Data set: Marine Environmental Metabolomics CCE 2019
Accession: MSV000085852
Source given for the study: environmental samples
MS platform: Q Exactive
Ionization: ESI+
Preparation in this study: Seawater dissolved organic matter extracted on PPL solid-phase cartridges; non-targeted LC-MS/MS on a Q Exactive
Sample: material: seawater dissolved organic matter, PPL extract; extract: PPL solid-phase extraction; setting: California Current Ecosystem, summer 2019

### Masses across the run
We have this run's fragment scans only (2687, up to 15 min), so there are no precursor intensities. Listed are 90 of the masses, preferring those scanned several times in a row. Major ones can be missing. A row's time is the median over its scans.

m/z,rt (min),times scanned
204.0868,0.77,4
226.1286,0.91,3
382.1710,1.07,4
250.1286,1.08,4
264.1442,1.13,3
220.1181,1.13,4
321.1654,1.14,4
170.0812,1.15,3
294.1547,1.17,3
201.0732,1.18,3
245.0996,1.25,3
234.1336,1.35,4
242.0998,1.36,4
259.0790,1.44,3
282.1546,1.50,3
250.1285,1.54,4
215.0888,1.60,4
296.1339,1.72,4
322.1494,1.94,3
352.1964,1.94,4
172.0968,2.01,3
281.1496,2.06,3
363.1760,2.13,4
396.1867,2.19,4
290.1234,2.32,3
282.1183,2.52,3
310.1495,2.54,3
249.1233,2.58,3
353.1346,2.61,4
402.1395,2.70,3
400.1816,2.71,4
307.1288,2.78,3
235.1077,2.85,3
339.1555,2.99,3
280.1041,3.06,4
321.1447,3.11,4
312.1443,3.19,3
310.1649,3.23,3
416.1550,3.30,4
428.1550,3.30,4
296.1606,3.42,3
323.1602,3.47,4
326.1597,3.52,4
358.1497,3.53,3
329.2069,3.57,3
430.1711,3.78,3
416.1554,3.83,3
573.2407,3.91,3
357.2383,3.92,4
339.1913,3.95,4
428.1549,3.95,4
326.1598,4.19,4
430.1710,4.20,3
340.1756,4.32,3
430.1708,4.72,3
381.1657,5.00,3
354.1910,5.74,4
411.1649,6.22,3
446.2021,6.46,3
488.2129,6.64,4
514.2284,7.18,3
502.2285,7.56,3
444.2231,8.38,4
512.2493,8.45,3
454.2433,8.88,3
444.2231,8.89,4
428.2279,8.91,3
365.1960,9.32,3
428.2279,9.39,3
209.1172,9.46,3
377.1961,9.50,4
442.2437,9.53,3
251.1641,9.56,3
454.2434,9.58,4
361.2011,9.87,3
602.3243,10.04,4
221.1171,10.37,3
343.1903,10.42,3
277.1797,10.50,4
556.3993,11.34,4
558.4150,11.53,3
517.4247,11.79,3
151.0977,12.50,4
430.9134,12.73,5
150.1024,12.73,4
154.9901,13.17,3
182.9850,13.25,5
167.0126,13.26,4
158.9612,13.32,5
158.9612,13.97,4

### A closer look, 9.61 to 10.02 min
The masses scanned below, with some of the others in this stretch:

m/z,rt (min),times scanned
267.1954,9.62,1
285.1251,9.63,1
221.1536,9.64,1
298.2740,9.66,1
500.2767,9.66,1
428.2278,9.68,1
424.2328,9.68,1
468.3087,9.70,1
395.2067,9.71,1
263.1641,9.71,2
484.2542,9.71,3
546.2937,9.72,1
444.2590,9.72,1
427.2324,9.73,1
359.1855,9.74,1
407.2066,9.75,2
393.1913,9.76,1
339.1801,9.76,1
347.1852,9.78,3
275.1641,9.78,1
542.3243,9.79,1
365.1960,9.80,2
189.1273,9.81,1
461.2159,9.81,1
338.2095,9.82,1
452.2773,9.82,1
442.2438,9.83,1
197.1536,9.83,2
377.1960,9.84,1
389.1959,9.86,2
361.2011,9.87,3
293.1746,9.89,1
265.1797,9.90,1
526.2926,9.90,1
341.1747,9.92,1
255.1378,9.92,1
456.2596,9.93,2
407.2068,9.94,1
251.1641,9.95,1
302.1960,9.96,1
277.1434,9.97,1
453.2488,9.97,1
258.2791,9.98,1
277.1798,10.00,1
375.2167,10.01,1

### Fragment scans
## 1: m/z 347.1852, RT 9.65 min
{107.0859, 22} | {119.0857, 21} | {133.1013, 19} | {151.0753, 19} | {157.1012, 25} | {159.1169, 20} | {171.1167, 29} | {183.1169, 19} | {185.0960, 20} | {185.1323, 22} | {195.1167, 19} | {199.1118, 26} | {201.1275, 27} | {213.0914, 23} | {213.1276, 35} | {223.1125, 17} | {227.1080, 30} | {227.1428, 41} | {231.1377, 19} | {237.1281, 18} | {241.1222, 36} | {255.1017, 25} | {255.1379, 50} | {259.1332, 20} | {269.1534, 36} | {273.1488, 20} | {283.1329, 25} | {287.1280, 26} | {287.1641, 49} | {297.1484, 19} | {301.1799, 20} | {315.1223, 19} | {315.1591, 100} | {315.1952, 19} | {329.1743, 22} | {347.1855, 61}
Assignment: The ion is C20H27O5+. Confidence 1.00.
Peak assignments: m/z 107.0859 C8H11+; m/z 119.0857 C9H11+; m/z 133.1013 C10H13+; m/z 151.0753 C9H11O2+; m/z 157.1012 C12H13+; m/z 159.1169 C12H15+; m/z 171.1167 C13H15+; m/z 183.1169 C14H15+; m/z 185.0960 C13H13O+; m/z 185.1323 C14H17+; m/z 195.1167 C15H15+; m/z 199.1118 C14H15O+; m/z 201.1275 C14H17O+; m/z 213.0914 C14H13O2+; m/z 213.1276 C15H17O+; m/z 227.1080 C15H15O2+; m/z 227.1428 C16H19O+; m/z 231.1377 C15H19O2+; m/z 237.1281 C17H17O+; m/z 241.1222 C16H17O2+; m/z 255.1379 C17H19O2+ (loss of C3H8O3); m/z 259.1332 C16H19O3+ (loss of C4H8O2); m/z 269.1534 C18H21O2+ (loss of C2H6O3); m/z 273.1488 C17H21O3+ (loss of C3H6O2); m/z 283.1329 C18H19O3+; m/z 287.1280 C17H19O4+ (loss of C3H8O); m/z 287.1641 C18H23O3+ (loss of C2H4O2); m/z 297.1484 C19H21O3+; m/z 301.1799 C19H25O3+ (loss of CH2O2); m/z 315.1591 C19H23O4+ (loss of CH4O); m/z 329.1743 C20H25O4+ (loss of H2O); m/z 347.1855 C20H27O5+ (precursor)

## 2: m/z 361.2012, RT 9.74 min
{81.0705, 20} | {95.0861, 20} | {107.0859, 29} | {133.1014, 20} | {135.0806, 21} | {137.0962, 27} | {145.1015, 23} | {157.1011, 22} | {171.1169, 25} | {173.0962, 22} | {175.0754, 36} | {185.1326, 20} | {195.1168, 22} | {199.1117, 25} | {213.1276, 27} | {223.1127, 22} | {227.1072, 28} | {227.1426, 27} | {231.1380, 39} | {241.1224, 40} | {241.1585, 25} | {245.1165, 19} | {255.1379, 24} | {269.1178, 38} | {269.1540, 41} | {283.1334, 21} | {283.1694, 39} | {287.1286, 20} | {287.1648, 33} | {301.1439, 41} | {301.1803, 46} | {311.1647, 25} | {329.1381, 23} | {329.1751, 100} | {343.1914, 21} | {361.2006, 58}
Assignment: The ion is C21H29O5+. Confidence 0.99.
Peak assignments: m/z 81.0705 C6H9+; m/z 95.0861 C7H11+; m/z 107.0859 C8H11+; m/z 133.1014 C10H13+; m/z 135.0806 C9H11O+; m/z 137.0962 C9H13O+; m/z 145.1015 C11H13+; m/z 157.1011 C12H13+; m/z 171.1169 C13H15+; m/z 173.0962 C12H13O+; m/z 175.0754 C11H11O2+; m/z 185.1326 C14H17+; m/z 195.1168 C15H15+; m/z 199.1117 C14H15O+; m/z 213.1276 C15H17O+; m/z 227.1072 C15H15O2+; m/z 231.1380 C15H19O2+; m/z 241.1224 C16H17O2+; m/z 241.1585 C17H21O+; m/z 255.1379 C17H19O2+; m/z 269.1540 C18H21O2+ (loss of C3H8O3); m/z 283.1334 C18H19O3+; m/z 283.1694 C19H23O2+ (loss of C2H6O3); m/z 287.1286 C17H19O4+ (loss of C4H10O); m/z 287.1648 C18H23O3+ (loss of C3H6O2); m/z 301.1439 C18H21O4+ (loss of C3H8O); m/z 301.1803 C19H25O3+ (loss of C2H4O2); m/z 311.1647 C20H23O3+; m/z 329.1751 C20H25O4+ (loss of CH4O); m/z 343.1914 C21H27O4+ (loss of H2O); m/z 361.2006 C21H29O5+ (precursor)

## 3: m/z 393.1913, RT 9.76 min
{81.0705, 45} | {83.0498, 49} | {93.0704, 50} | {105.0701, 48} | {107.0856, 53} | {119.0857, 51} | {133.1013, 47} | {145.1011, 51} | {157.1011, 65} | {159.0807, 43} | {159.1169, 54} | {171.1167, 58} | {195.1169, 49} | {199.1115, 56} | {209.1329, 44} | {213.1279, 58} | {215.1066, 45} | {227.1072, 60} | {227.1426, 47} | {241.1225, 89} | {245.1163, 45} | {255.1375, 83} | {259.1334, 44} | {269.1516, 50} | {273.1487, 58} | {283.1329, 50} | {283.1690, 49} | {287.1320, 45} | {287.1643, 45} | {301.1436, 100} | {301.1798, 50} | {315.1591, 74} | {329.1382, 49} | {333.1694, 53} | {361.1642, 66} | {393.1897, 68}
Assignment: The ion is C21H29O7+. This ion alone may not settle the call. Confidence 0.93.
Peak assignments: m/z 81.0705 C6H9+; m/z 83.0498 C5H7O+; m/z 93.0704 C7H9+; m/z 105.0701 C8H9+; m/z 107.0856 C8H11+; m/z 119.0857 C9H11+; m/z 133.1013 C10H13+; m/z 145.1011 C11H13+; m/z 157.1011 C12H13+; m/z 159.0807 C11H11O+; m/z 159.1169 C12H15+; m/z 171.1167 C13H15+; m/z 195.1169 C15H15+; m/z 199.1115 C14H15O+; m/z 209.1329 C16H17+; m/z 213.1279 C15H17O+; m/z 215.1066 C14H15O2+; m/z 227.1072 C15H15O2+; m/z 241.1225 C16H17O2+; m/z 259.1334 C16H19O3+; m/z 273.1487 C17H21O3+; m/z 283.1329 C18H19O3+; m/z 283.1690 C19H23O2+; m/z 287.1643 C18H23O3+; m/z 301.1436 C18H21O4+ (loss of C3H8O3); m/z 301.1798 C19H25O3+ (loss of C2H4O4); m/z 315.1591 C19H23O4+ (loss of C2H6O3); m/z 329.1382 C19H21O5+; m/z 333.1694 C19H25O5+ (loss of C2H4O2); m/z 361.1642 C20H25O6+ (loss of CH4O); m/z 393.1897 C21H29O7+ (precursor)

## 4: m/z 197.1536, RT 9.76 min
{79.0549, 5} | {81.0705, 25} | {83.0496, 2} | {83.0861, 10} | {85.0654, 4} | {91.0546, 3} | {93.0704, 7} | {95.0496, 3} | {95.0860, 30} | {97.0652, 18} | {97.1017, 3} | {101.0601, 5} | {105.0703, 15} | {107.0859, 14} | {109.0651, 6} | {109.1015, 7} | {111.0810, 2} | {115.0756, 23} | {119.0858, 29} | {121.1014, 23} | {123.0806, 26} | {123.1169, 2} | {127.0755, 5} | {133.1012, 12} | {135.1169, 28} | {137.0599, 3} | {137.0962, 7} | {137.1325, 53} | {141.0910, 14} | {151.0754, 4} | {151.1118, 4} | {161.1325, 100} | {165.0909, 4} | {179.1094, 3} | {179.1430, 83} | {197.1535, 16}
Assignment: The ion is C12H21O2+. Confidence 1.00.
Peak assignments: m/z 79.0549 C6H7+; m/z 81.0705 C6H9+; m/z 83.0861 C6H11+; m/z 93.0704 C7H9+; m/z 95.0860 C7H11+; m/z 97.0652 C6H9O+; m/z 101.0601 C5H9O2+ (loss of C7H12); m/z 105.0703 C8H9+; m/z 107.0859 C8H11+ (loss of C4H10O2); m/z 109.0651 C7H9O+ (loss of C5H12O); m/z 109.1015 C8H13+ (loss of C4H8O2); m/z 115.0756 C6H11O2+ (loss of C6H10); m/z 119.0858 C9H11+; m/z 121.1014 C9H13+ (loss of C3H8O2); m/z 123.0806 C8H11O+ (loss of C4H10O); m/z 127.0755 C7H11O2+ (loss of C5H10); m/z 133.1012 C10H13+; m/z 135.1169 C10H15+ (loss of C2H6O2); m/z 137.0962 C9H13O+ (loss of C3H8O); m/z 137.1325 C10H17+ (loss of C2H4O2); m/z 141.0910 C8H13O2+ (loss of C4H8); m/z 151.1118 C10H15O+ (loss of C2H6O); m/z 161.1325 C12H17+ (loss of 2 H2O); m/z 179.1430 C12H19O+ (loss of H2O); m/z 197.1535 C12H21O2+ (precursor)

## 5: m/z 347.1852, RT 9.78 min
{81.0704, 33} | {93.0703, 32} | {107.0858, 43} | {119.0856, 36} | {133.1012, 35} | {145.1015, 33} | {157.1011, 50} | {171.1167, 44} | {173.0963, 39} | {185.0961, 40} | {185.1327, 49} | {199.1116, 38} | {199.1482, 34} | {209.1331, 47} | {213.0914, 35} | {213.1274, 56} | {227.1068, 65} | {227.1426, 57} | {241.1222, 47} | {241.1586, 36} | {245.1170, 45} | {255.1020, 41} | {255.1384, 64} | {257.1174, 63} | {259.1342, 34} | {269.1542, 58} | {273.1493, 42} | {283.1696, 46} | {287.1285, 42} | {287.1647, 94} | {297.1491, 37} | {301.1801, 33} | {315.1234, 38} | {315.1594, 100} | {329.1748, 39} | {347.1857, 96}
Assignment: The ion is C20H27O5+. Confidence 1.00.
Peak assignments: m/z 81.0704 C6H9+; m/z 93.0703 C7H9+; m/z 107.0858 C8H11+; m/z 119.0856 C9H11+; m/z 133.1012 C10H13+; m/z 145.1015 C11H13+; m/z 157.1011 C12H13+; m/z 171.1167 C13H15+; m/z 173.0963 C12H13O+; m/z 185.0961 C13H13O+; m/z 185.1327 C14H17+; m/z 199.1116 C14H15O+; m/z 199.1482 C15H19+; m/z 209.1331 C16H17+; m/z 213.0914 C14H13O2+; m/z 213.1274 C15H17O+; m/z 227.1068 C15H15O2+; m/z 241.1222 C16H17O2+; m/z 241.1586 C17H21O+; m/z 245.1170 C15H17O3+; m/z 255.1384 C17H19O2+ (loss of C3H8O3); m/z 257.1174 C16H17O3+ (loss of C4H10O2); m/z 259.1342 C16H19O3+ (loss of C4H8O2); m/z 269.1542 C18H21O2+ (loss of C2H6O3); m/z 273.1493 C17H21O3+ (loss of C3H6O2); m/z 283.1696 C19H23O2+ (loss of CH2O2 + H2O); m/z 287.1285 C17H19O4+ (loss of C3H8O); m/z 287.1647 C18H23O3+ (loss of C2H4O2); m/z 297.1491 C19H21O3+; m/z 301.1801 C19H25O3+ (loss of CH2O2); m/z 315.1594 C19H23O4+ (loss of CH4O); m/z 329.1748 C20H25O4+ (loss of H2O); m/z 347.1857 C20H27O5+ (precursor)

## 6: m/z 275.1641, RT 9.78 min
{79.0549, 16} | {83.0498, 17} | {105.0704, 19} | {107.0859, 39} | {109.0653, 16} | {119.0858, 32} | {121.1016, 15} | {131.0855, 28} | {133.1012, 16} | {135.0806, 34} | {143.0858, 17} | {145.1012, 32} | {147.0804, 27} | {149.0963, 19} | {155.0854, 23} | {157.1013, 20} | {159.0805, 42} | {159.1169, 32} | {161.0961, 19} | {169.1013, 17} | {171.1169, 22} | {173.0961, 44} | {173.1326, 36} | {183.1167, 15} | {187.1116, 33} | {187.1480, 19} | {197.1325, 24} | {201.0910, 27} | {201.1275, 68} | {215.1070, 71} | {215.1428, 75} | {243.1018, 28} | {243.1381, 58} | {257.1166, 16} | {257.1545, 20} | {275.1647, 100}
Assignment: The ion is C17H23O3+. Confidence 1.00.
Peak assignments: m/z 79.0549 C6H7+; m/z 83.0498 C5H7O+; m/z 105.0704 C8H9+; m/z 107.0859 C8H11+; m/z 109.0653 C7H9O+; m/z 119.0858 C9H11+; m/z 121.1016 C9H13+; m/z 131.0855 C10H11+; m/z 133.1012 C10H13+; m/z 135.0806 C9H11O+; m/z 143.0858 C11H11+; m/z 145.1012 C11H13+; m/z 147.0804 C10H11O+; m/z 149.0963 C10H13O+; m/z 155.0854 C12H11+; m/z 157.1013 C12H13+; m/z 159.0805 C11H11O+; m/z 159.1169 C12H15+; m/z 161.0961 C11H13O+; m/z 169.1013 C13H13+; m/z 171.1169 C13H15+; m/z 173.0961 C12H13O+; m/z 173.1326 C13H17+; m/z 183.1167 C14H15+ (loss of C3H8O3); m/z 187.1116 C13H15O+ (loss of C4H8O2); m/z 187.1480 C14H19+ (loss of C3H4O3); m/z 197.1325 C15H17+ (loss of C2H6O3); m/z 201.0910 C13H13O2+ (loss of C4H10O); m/z 201.1275 C14H17O+ (loss of C3H6O2); m/z 215.1070 C14H15O2+ (loss of C3H8O); m/z 215.1428 C15H19O+ (loss of C2H4O2); m/z 243.1381 C16H19O2+ (loss of CH4O); m/z 257.1545 C17H21O2+ (loss of H2O); m/z 275.1647 C17H23O3+ (precursor)

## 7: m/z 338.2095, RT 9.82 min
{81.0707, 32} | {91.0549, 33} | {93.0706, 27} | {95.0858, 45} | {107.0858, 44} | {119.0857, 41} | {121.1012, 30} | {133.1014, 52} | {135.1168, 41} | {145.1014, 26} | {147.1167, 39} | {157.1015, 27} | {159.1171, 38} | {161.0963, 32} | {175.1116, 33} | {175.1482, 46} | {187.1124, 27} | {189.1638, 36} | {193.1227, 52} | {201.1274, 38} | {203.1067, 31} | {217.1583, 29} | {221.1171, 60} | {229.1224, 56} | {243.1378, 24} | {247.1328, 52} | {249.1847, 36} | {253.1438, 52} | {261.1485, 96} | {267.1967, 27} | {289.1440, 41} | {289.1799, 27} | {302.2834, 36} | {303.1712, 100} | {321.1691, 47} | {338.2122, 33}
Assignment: Fragments with one fitting formula: 159.1171 C12H15+, 157.1015 C12H13+, 147.1167 C11H15+, 145.1014 C11H13+, 135.1168 C10H15+, 133.1014 C10H13+, 121.1012 C9H13+, 119.0857 C9H11+, 107.0858 C8H11+, 95.0858 C7H11+, 93.0706 C7H9+, 91.0549 C7H7+, 81.0707 C6H9+.

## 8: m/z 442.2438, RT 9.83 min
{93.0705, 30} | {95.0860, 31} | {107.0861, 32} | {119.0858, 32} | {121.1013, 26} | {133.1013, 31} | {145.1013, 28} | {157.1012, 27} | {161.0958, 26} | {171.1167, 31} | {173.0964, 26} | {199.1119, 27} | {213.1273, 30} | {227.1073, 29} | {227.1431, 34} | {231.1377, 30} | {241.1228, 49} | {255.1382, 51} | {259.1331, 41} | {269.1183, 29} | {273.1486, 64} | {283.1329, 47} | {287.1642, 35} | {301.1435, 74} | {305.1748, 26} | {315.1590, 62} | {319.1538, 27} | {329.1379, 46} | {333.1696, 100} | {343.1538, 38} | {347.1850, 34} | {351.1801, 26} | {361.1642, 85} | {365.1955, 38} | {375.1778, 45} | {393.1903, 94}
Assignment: Ion C22H36NO8+, likely [M+NH4]+ of C22H32O8; structure open. Confidence 0.97.
Peak assignments: m/z 93.0705 C7H9+; m/z 95.0860 C7H11+; m/z 107.0861 C8H11+; m/z 119.0858 C9H11+; m/z 121.1013 C9H13+; m/z 133.1013 C10H13+; m/z 145.1013 C11H13+; m/z 157.1012 C12H13+; m/z 161.0958 C11H13O+; m/z 171.1167 C13H15+; m/z 173.0964 C12H13O+; m/z 199.1119 C14H15O+; m/z 213.1273 C15H17O+; m/z 227.1073 C15H15O2+; m/z 227.1431 C16H19O+; m/z 231.1377 C15H19O2+; m/z 241.1228 C16H17O2+; m/z 305.1748 C18H25O4+; m/z 315.1590 C19H23O4+; m/z 329.1379 C19H21O5+; m/z 333.1696 C19H25O5+; m/z 343.1538 C20H23O5+; m/z 347.1850 C20H27O5+; m/z 351.1801 C19H27O6+ (loss of C3H9NO2); m/z 361.1642 C20H25O6+; m/z 365.1955 C20H29O6+ (loss of C2H7NO2); m/z 393.1903 C21H29O7+

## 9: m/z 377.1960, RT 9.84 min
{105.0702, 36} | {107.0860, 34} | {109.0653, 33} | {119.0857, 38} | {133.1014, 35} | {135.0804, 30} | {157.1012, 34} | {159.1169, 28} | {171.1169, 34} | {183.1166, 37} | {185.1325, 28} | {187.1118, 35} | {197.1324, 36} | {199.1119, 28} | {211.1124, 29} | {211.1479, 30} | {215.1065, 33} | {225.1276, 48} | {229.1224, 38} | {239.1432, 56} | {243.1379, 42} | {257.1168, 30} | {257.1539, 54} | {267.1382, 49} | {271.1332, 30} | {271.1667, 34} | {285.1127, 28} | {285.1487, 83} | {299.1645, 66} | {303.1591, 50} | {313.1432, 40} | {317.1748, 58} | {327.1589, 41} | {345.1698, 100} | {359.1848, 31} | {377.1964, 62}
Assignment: Ion C21H29O6+, likely [M+H]+ of C21H28O6; structure open. Confidence 0.87.
Peak assignments: m/z 105.0702 C8H9+; m/z 107.0860 C8H11+; m/z 109.0653 C7H9O+; m/z 119.0857 C9H11+; m/z 133.1014 C10H13+; m/z 135.0804 C9H11O+; m/z 157.1012 C12H13+; m/z 159.1169 C12H15+; m/z 171.1169 C13H15+; m/z 183.1166 C14H15+; m/z 185.1325 C14H17+; m/z 187.1118 C13H15O+; m/z 197.1324 C15H17+; m/z 199.1119 C14H15O+; m/z 211.1124 C15H15O+; m/z 211.1479 C16H19+; m/z 215.1065 C14H15O2+; m/z 225.1276 C16H17O+; m/z 229.1224 C15H17O2+; m/z 239.1432 C17H19O+; m/z 243.1379 C16H19O2+; m/z 257.1539 C17H21O2+; m/z 267.1382 C18H19O2+; m/z 271.1332 C17H19O3+; m/z 285.1487 C18H21O3+ (loss of C3H8O3); m/z 299.1645 C19H23O3+ (loss of C2H6O3); m/z 303.1591 C18H23O4+ (loss of C3H6O2); m/z 313.1432 C19H21O4+; m/z 317.1748 C19H25O4+ (loss of C2H4O2); m/z 327.1589 C20H23O4+; m/z 345.1698 C20H25O5+ (loss of CH4O); m/z 359.1848 C21H27O5+ (loss of H2O); m/z 377.1964 C21H29O6+ (precursor)

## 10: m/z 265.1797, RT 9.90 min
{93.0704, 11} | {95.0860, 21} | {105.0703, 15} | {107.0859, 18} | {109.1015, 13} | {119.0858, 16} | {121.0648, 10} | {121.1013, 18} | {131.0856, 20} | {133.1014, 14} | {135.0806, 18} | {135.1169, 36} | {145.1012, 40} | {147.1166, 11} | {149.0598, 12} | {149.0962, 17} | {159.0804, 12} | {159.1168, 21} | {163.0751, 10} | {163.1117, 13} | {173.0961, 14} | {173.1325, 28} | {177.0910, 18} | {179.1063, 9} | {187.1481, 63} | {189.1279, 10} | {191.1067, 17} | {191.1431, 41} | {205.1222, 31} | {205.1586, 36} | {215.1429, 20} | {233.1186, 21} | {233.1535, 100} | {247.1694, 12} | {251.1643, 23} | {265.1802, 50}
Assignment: Ion C16H25O3+, likely [M+H]+ of C16H24O3; structure open. Confidence 0.87.
Peak assignments: m/z 93.0704 C7H9+; m/z 95.0860 C7H11+; m/z 105.0703 C8H9+; m/z 107.0859 C8H11+; m/z 109.1015 C8H13+; m/z 119.0858 C9H11+; m/z 121.0648 C8H9O+; m/z 121.1013 C9H13+; m/z 131.0856 C10H11+; m/z 133.1014 C10H13+; m/z 135.0806 C9H11O+; m/z 135.1169 C10H15+; m/z 145.1012 C11H13+; m/z 147.1166 C11H15+; m/z 149.0598 C9H9O2+; m/z 149.0962 C10H13O+; m/z 159.1168 C12H15+; m/z 163.0751 C10H11O2+; m/z 163.1117 C11H15O+; m/z 173.1325 C13H17+ (loss of C3H8O3); m/z 177.0910 C11H13O2+ (loss of C5H12O); m/z 179.1063 C11H15O2+ (loss of C5H10O); m/z 187.1481 C14H19+ (loss of C2H6O3); m/z 189.1279 C13H17O+ (loss of C3H8O2); m/z 191.1067 C12H15O2+ (loss of C4H10O); m/z 191.1431 C13H19O+ (loss of C3H6O2); m/z 205.1222 C13H17O2+ (loss of C3H8O); m/z 205.1586 C14H21O+ (loss of C2H4O2); m/z 215.1429 C15H19O+; m/z 233.1535 C15H21O2+ (loss of CH4O); m/z 247.1694 C16H23O2+ (loss of H2O); m/z 251.1643 C15H23O3+ (loss of CH2); m/z 265.1802 C16H25O3+ (precursor)

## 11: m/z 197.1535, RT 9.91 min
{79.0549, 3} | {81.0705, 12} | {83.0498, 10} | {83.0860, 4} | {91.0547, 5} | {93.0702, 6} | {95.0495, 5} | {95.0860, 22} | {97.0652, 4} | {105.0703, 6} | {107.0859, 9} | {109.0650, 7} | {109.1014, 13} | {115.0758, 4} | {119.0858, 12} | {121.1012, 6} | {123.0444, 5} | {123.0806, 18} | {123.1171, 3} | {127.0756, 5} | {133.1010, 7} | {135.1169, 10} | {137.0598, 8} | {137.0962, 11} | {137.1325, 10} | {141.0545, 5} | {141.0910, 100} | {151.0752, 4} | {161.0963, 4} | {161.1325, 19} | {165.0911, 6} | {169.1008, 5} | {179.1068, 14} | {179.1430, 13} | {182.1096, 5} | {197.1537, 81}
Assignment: Ion C12H21O2+, likely [M+H]+ of C12H20O2; structure open. Confidence 0.88.
Peak assignments: m/z 81.0705 C6H9+; m/z 83.0498 C5H7O+; m/z 91.0547 C7H7+; m/z 93.0702 C7H9+; m/z 95.0495 C6H7O+; m/z 95.0860 C7H11+; m/z 105.0703 C8H9+; m/z 107.0859 C8H11+ (loss of C4H10O2); m/z 109.0650 C7H9O+ (loss of C5H12O); m/z 109.1014 C8H13+ (loss of C4H8O2); m/z 115.0758 C6H11O2+ (loss of C6H10); m/z 119.0858 C9H11+; m/z 121.1012 C9H13+ (loss of C3H8O2); m/z 123.0806 C8H11O+ (loss of C4H10O); m/z 127.0756 C7H11O2+ (loss of C5H10); m/z 133.1010 C10H13+; m/z 135.1169 C10H15+ (loss of C2H6O2); m/z 137.0962 C9H13O+ (loss of C3H8O); m/z 137.1325 C10H17+ (loss of C2H4O2); m/z 141.0910 C8H13O2+ (loss of C4H8); m/z 161.1325 C12H17+ (loss of 2 H2O); m/z 179.1430 C12H19O+ (loss of H2O); m/z 197.1537 C12H21O2+ (precursor)

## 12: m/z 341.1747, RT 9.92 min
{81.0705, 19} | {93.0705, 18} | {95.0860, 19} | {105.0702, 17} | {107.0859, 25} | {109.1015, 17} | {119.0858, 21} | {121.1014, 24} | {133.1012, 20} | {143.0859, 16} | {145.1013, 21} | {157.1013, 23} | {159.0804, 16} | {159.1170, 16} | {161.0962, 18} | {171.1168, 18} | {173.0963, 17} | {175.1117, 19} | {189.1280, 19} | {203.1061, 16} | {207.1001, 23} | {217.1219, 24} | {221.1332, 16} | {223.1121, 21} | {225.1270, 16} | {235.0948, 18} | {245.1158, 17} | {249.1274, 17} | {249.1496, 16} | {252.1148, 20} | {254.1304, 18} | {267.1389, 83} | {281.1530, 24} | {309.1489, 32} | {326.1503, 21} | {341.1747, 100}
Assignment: The ion is C21H25O4+. Confidence 0.99.
Peak assignments: m/z 81.0705 C6H9+; m/z 93.0705 C7H9+; m/z 95.0860 C7H11+; m/z 105.0702 C8H9+; m/z 107.0859 C8H11+; m/z 109.1015 C8H13+; m/z 119.0858 C9H11+; m/z 121.1014 C9H13+; m/z 133.1012 C10H13+; m/z 143.0859 C11H11+; m/z 145.1013 C11H13+; m/z 157.1013 C12H13+; m/z 159.0804 C11H11O+; m/z 159.1170 C12H15+; m/z 161.0962 C11H13O+; m/z 171.1168 C13H15+; m/z 173.0963 C12H13O+; m/z 175.1117 C12H15O+; m/z 189.1280 C13H17O+; m/z 221.1332 C17H17+; m/z 223.1121 C16H15O+; m/z 249.1274 C18H17O+ (loss of C3H8O3); m/z 249.1496 C15H21O3+ (loss of C6H4O); m/z 252.1148 C17H16O2+•; m/z 254.1304 C17H18O2+•; m/z 267.1389 C18H19O2+ (loss of C3H6O2); m/z 309.1489 C20H21O3+ (loss of CH4O); m/z 341.1747 C21H25O4+ (precursor)

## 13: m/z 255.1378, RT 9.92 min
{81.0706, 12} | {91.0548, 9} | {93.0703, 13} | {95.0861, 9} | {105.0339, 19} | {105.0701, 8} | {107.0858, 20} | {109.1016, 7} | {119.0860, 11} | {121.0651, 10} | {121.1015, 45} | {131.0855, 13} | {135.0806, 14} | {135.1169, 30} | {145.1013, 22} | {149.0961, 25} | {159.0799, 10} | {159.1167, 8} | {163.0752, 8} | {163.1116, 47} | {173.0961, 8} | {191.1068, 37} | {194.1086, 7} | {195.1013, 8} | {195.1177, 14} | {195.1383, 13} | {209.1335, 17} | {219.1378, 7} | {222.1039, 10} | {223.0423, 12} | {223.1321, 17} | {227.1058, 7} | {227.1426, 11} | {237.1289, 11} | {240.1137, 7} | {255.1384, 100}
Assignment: The ion is C17H19O2+. Confidence 1.00.
Peak assignments: m/z 81.0706 C6H9+; m/z 91.0548 C7H7+; m/z 93.0703 C7H9+; m/z 95.0861 C7H11+; m/z 105.0339 C7H5O+; m/z 105.0701 C8H9+; m/z 107.0858 C8H11+; m/z 109.1016 C8H13+; m/z 119.0860 C9H11+; m/z 121.0651 C8H9O+; m/z 121.1015 C9H13+; m/z 131.0855 C10H11+; m/z 135.0806 C9H11O+; m/z 135.1169 C10H15+; m/z 145.1013 C11H13+; m/z 149.0961 C10H13O+; m/z 159.1167 C12H15+ (loss of C5H4O2); m/z 163.0752 C10H11O2+ (loss of C7H8); m/z 163.1116 C11H15O+ (loss of C6H4O); m/z 173.0961 C12H13O+ (loss of C5H6O); m/z 191.1068 C12H15O2+ (loss of C5H4); m/z 195.1177 C15H15+ (loss of C2H4O2); m/z 209.1335 C16H17+ (loss of CH2O2); m/z 222.1039 C16H14O+•; m/z 237.1289 C17H17O+ (loss of H2O); m/z 255.1384 C17H19O2+ (precursor)

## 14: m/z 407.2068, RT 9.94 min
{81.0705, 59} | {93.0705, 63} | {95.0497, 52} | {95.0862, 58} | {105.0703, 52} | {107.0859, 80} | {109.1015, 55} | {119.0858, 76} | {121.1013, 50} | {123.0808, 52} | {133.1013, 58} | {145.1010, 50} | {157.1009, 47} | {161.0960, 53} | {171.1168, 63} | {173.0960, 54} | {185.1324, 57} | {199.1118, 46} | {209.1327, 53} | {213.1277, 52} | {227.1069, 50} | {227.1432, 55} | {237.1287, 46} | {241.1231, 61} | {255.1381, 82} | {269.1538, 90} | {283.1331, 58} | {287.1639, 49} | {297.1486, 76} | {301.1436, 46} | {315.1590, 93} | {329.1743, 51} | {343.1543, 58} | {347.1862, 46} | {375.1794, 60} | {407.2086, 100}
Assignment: Ion C22H31O7+, likely [M+H]+ of C22H30O7; structure open. Confidence 0.84.
Peak assignments: m/z 81.0705 C6H9+; m/z 93.0705 C7H9+; m/z 95.0497 C6H7O+; m/z 95.0862 C7H11+; m/z 105.0703 C8H9+; m/z 107.0859 C8H11+; m/z 109.1015 C8H13+; m/z 119.0858 C9H11+; m/z 121.1013 C9H13+; m/z 123.0808 C8H11O+; m/z 133.1013 C10H13+; m/z 145.1010 C11H13+; m/z 157.1009 C12H13+; m/z 161.0960 C11H13O+; m/z 171.1168 C13H15+; m/z 173.0960 C12H13O+; m/z 185.1324 C14H17+; m/z 199.1118 C14H15O+; m/z 209.1327 C16H17+; m/z 213.1277 C15H17O+; m/z 227.1069 C15H15O2+; m/z 227.1432 C16H19O+; m/z 241.1231 C16H17O2+; m/z 255.1381 C17H19O2+; m/z 269.1538 C18H21O2+; m/z 287.1639 C18H23O3+; m/z 297.1486 C19H21O3+; m/z 301.1436 C18H21O4+; m/z 315.1590 C19H23O4+ (loss of C3H8O3); m/z 329.1743 C20H25O4+ (loss of C2H6O3); m/z 343.1543 C20H23O5+; m/z 347.1862 C20H27O5+ (loss of C2H4O2); m/z 407.2086 C22H31O7+ (precursor)

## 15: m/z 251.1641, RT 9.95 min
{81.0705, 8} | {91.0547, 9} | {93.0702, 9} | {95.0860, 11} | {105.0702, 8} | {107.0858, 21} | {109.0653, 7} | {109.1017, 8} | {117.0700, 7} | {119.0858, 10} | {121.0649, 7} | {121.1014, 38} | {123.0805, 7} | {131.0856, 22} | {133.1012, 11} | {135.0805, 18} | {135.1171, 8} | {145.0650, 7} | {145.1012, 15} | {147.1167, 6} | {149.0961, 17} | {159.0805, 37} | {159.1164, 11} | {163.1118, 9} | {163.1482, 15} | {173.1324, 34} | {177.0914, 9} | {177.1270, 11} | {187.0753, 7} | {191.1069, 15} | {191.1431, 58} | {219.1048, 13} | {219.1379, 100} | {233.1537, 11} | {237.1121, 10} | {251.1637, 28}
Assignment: The ion is C15H23O3+. Confidence 1.00.
Peak assignments: m/z 81.0705 C6H9+; m/z 91.0547 C7H7+; m/z 93.0702 C7H9+; m/z 95.0860 C7H11+; m/z 105.0702 C8H9+; m/z 107.0858 C8H11+; m/z 109.0653 C7H9O+; m/z 109.1017 C8H13+; m/z 117.0700 C9H9+; m/z 119.0858 C9H11+; m/z 121.0649 C8H9O+; m/z 121.1014 C9H13+; m/z 123.0805 C8H11O+; m/z 131.0856 C10H11+; m/z 133.1012 C10H13+; m/z 135.0805 C9H11O+; m/z 135.1171 C10H15+; m/z 145.1012 C11H13+; m/z 147.1167 C11H15+; m/z 149.0961 C10H13O+; m/z 159.1164 C12H15+ (loss of C3H8O3); m/z 163.1118 C11H15O+ (loss of C4H8O2); m/z 163.1482 C12H19+ (loss of C3H4O3); m/z 173.1324 C13H17+ (loss of C2H6O3); m/z 177.0914 C11H13O2+ (loss of C4H10O); m/z 177.1270 C12H17O+ (loss of C3H6O2); m/z 191.1069 C12H15O2+ (loss of C3H8O); m/z 191.1431 C13H19O+ (loss of C2H4O2); m/z 219.1379 C14H19O2+ (loss of CH4O); m/z 233.1537 C15H21O2+ (loss of H2O); m/z 251.1637 C15H23O3+ (precursor)

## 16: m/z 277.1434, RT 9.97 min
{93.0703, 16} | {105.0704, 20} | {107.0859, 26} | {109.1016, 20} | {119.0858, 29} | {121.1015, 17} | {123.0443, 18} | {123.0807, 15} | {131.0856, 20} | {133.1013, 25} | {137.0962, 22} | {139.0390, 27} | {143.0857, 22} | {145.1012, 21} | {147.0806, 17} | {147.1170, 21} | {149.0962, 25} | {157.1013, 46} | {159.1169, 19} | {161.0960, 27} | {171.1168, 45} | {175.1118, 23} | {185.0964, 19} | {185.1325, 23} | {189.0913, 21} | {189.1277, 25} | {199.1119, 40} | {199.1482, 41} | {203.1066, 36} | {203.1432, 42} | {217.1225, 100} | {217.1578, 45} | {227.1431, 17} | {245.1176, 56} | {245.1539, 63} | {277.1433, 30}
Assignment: The ion is C16H21O4+. Confidence 1.00.
Peak assignments: m/z 93.0703 C7H9+; m/z 105.0704 C8H9+; m/z 107.0859 C8H11+; m/z 109.1016 C8H13+; m/z 119.0858 C9H11+; m/z 121.1015 C9H13+; m/z 123.0443 C7H7O2+; m/z 123.0807 C8H11O+; m/z 131.0856 C10H11+; m/z 133.1013 C10H13+; m/z 137.0962 C9H13O+; m/z 139.0390 C7H7O3+; m/z 143.0857 C11H11+; m/z 145.1012 C11H13+; m/z 147.0806 C10H11O+; m/z 147.1170 C11H15+; m/z 149.0962 C10H13O+; m/z 157.1013 C12H13+; m/z 159.1169 C12H15+; m/z 161.0960 C11H13O+; m/z 171.1168 C13H15+; m/z 175.1118 C12H15O+; m/z 185.0964 C13H13O+ (loss of C3H8O3); m/z 185.1325 C14H17+ (loss of C2H4O4); m/z 189.0913 C12H13O2+ (loss of C4H8O2); m/z 189.1277 C13H17O+ (loss of C3H4O3); m/z 199.1119 C14H15O+ (loss of C2H6O3); m/z 199.1482 C15H19+ (loss of CH2O4); m/z 203.1066 C13H15O2+ (loss of C3H6O2); m/z 203.1432 C14H19O+ (loss of C2H2O3); m/z 217.1225 C14H17O2+ (loss of C2H4O2); m/z 245.1176 C15H17O3+ (loss of CH4O); m/z 277.1433 C16H21O4+ (precursor)

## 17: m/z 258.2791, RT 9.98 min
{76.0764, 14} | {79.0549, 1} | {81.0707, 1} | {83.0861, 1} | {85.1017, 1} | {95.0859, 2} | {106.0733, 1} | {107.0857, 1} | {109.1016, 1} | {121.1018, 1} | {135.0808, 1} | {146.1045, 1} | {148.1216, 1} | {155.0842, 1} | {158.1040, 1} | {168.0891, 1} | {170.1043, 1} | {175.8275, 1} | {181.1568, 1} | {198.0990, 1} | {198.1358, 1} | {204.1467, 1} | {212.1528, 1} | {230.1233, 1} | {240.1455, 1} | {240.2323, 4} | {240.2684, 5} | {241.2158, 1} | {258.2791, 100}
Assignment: Ion C16H36NO+, likely [M+H]+ of C16H35NO; structure open. Confidence 0.74.
Possible structures for C16H35NO [M+H]+ (probability): CCCCCCCCCCCC(C)NCCCO (in silico) (12%); CCCCCCCCCCCC(C)NCC(C)O (in silico) (6%); none of these (82%)
Peak assignments: m/z 76.0764 C3H10NO+; m/z 81.0707 C6H9+; m/z 83.0861 C6H11+; m/z 85.1017 C6H13+; m/z 95.0859 C7H11+; m/z 109.1016 C8H13+; m/z 240.2684 C16H34N+ (loss of H2O); m/z 258.2791 C16H36NO+ (precursor)

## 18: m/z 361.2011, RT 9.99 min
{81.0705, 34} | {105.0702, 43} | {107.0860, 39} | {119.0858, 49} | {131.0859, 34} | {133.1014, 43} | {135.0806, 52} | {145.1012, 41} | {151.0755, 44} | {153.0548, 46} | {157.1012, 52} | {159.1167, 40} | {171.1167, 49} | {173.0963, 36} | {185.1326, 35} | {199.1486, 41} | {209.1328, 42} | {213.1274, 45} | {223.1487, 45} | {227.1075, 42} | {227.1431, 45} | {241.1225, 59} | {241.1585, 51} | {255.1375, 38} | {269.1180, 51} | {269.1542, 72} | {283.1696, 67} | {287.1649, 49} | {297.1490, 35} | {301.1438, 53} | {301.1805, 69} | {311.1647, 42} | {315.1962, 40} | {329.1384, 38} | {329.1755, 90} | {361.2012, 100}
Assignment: The ion is C21H29O5+. Confidence 1.00.
Peak assignments: m/z 81.0705 C6H9+; m/z 105.0702 C8H9+; m/z 107.0860 C8H11+; m/z 119.0858 C9H11+; m/z 131.0859 C10H11+; m/z 133.1014 C10H13+; m/z 135.0806 C9H11O+; m/z 145.1012 C11H13+; m/z 151.0755 C9H11O2+; m/z 153.0548 C8H9O3+; m/z 157.1012 C12H13+; m/z 159.1167 C12H15+; m/z 171.1167 C13H15+; m/z 173.0963 C12H13O+; m/z 185.1326 C14H17+; m/z 199.1486 C15H19+; m/z 209.1328 C16H17+; m/z 213.1274 C15H17O+; m/z 223.1487 C17H19+; m/z 227.1075 C15H15O2+; m/z 227.1431 C16H19O+; m/z 241.1225 C16H17O2+; m/z 241.1585 C17H21O+; m/z 269.1542 C18H21O2+ (loss of C3H8O3); m/z 283.1696 C19H23O2+ (loss of C2H6O3); m/z 287.1649 C18H23O3+ (loss of C3H6O2); m/z 297.1490 C19H21O3+; m/z 301.1438 C18H21O4+ (loss of C3H8O); m/z 301.1805 C19H25O3+ (loss of C2H4O2); m/z 311.1647 C20H23O3+; m/z 315.1962 C20H27O3+ (loss of CH2O2); m/z 329.1755 C20H25O4+ (loss of CH4O); m/z 361.2012 C21H29O5+ (precursor)

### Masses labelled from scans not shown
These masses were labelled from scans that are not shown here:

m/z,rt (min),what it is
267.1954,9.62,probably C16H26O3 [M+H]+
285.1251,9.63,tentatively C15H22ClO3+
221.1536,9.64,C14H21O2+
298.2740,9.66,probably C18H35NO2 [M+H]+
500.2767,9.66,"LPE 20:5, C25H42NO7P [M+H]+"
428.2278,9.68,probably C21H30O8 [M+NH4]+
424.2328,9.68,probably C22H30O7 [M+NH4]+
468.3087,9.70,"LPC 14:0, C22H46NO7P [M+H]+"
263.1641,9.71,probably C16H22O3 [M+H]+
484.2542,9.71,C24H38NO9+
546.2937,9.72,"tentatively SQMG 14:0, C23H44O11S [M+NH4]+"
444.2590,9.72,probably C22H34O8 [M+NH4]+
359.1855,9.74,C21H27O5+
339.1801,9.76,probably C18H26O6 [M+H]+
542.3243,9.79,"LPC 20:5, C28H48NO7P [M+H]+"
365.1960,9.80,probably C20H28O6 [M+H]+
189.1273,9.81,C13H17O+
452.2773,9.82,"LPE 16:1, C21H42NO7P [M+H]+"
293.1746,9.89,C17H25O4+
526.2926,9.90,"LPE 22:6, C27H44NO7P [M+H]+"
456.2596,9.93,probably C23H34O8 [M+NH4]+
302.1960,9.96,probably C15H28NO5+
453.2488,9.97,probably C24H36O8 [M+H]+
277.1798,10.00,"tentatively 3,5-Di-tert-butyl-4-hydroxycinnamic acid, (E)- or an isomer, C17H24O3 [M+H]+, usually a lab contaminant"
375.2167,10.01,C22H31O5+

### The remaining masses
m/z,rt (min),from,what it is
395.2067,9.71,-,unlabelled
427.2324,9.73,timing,probably [M+H]+ of the molecule that gives 444.2590 (C22H34O8)
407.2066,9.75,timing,probably [M+H]+ of the molecule that gives 424.2328 (C22H30O7)
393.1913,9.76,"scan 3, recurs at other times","probably C21H29O7+ (perhaps background, or a peak's tail)"
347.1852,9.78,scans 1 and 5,C20H27O5+
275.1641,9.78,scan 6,C17H23O3+
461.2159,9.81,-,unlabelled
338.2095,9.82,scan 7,unlabelled
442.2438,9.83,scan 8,probably C22H32O8 [M+NH4]+
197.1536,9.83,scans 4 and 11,probably C12H20O2 [M+H]+
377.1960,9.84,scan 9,probably C21H28O6 [M+H]+
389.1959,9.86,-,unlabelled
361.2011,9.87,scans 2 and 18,C21H29O5+
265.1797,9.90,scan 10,probably C16H24O3 [M+H]+
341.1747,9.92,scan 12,C21H25O4+
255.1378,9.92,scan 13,C17H19O2+
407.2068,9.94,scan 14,probably C22H30O7 [M+H]+
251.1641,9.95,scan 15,C15H23O3+
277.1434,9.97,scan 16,C16H21O4+
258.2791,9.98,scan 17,probably C16H35NO [M+H]+

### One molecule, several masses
- At 9.68 min, 2 masses probably come from one molecule, C22H30O7: 424.2328 [M+NH4]+ and 407.2066 [M+H]+.
- At 9.72 min, 2 masses probably come from one molecule, C22H34O8: 444.2590 [M+NH4]+ and 427.2324 [M+H]+.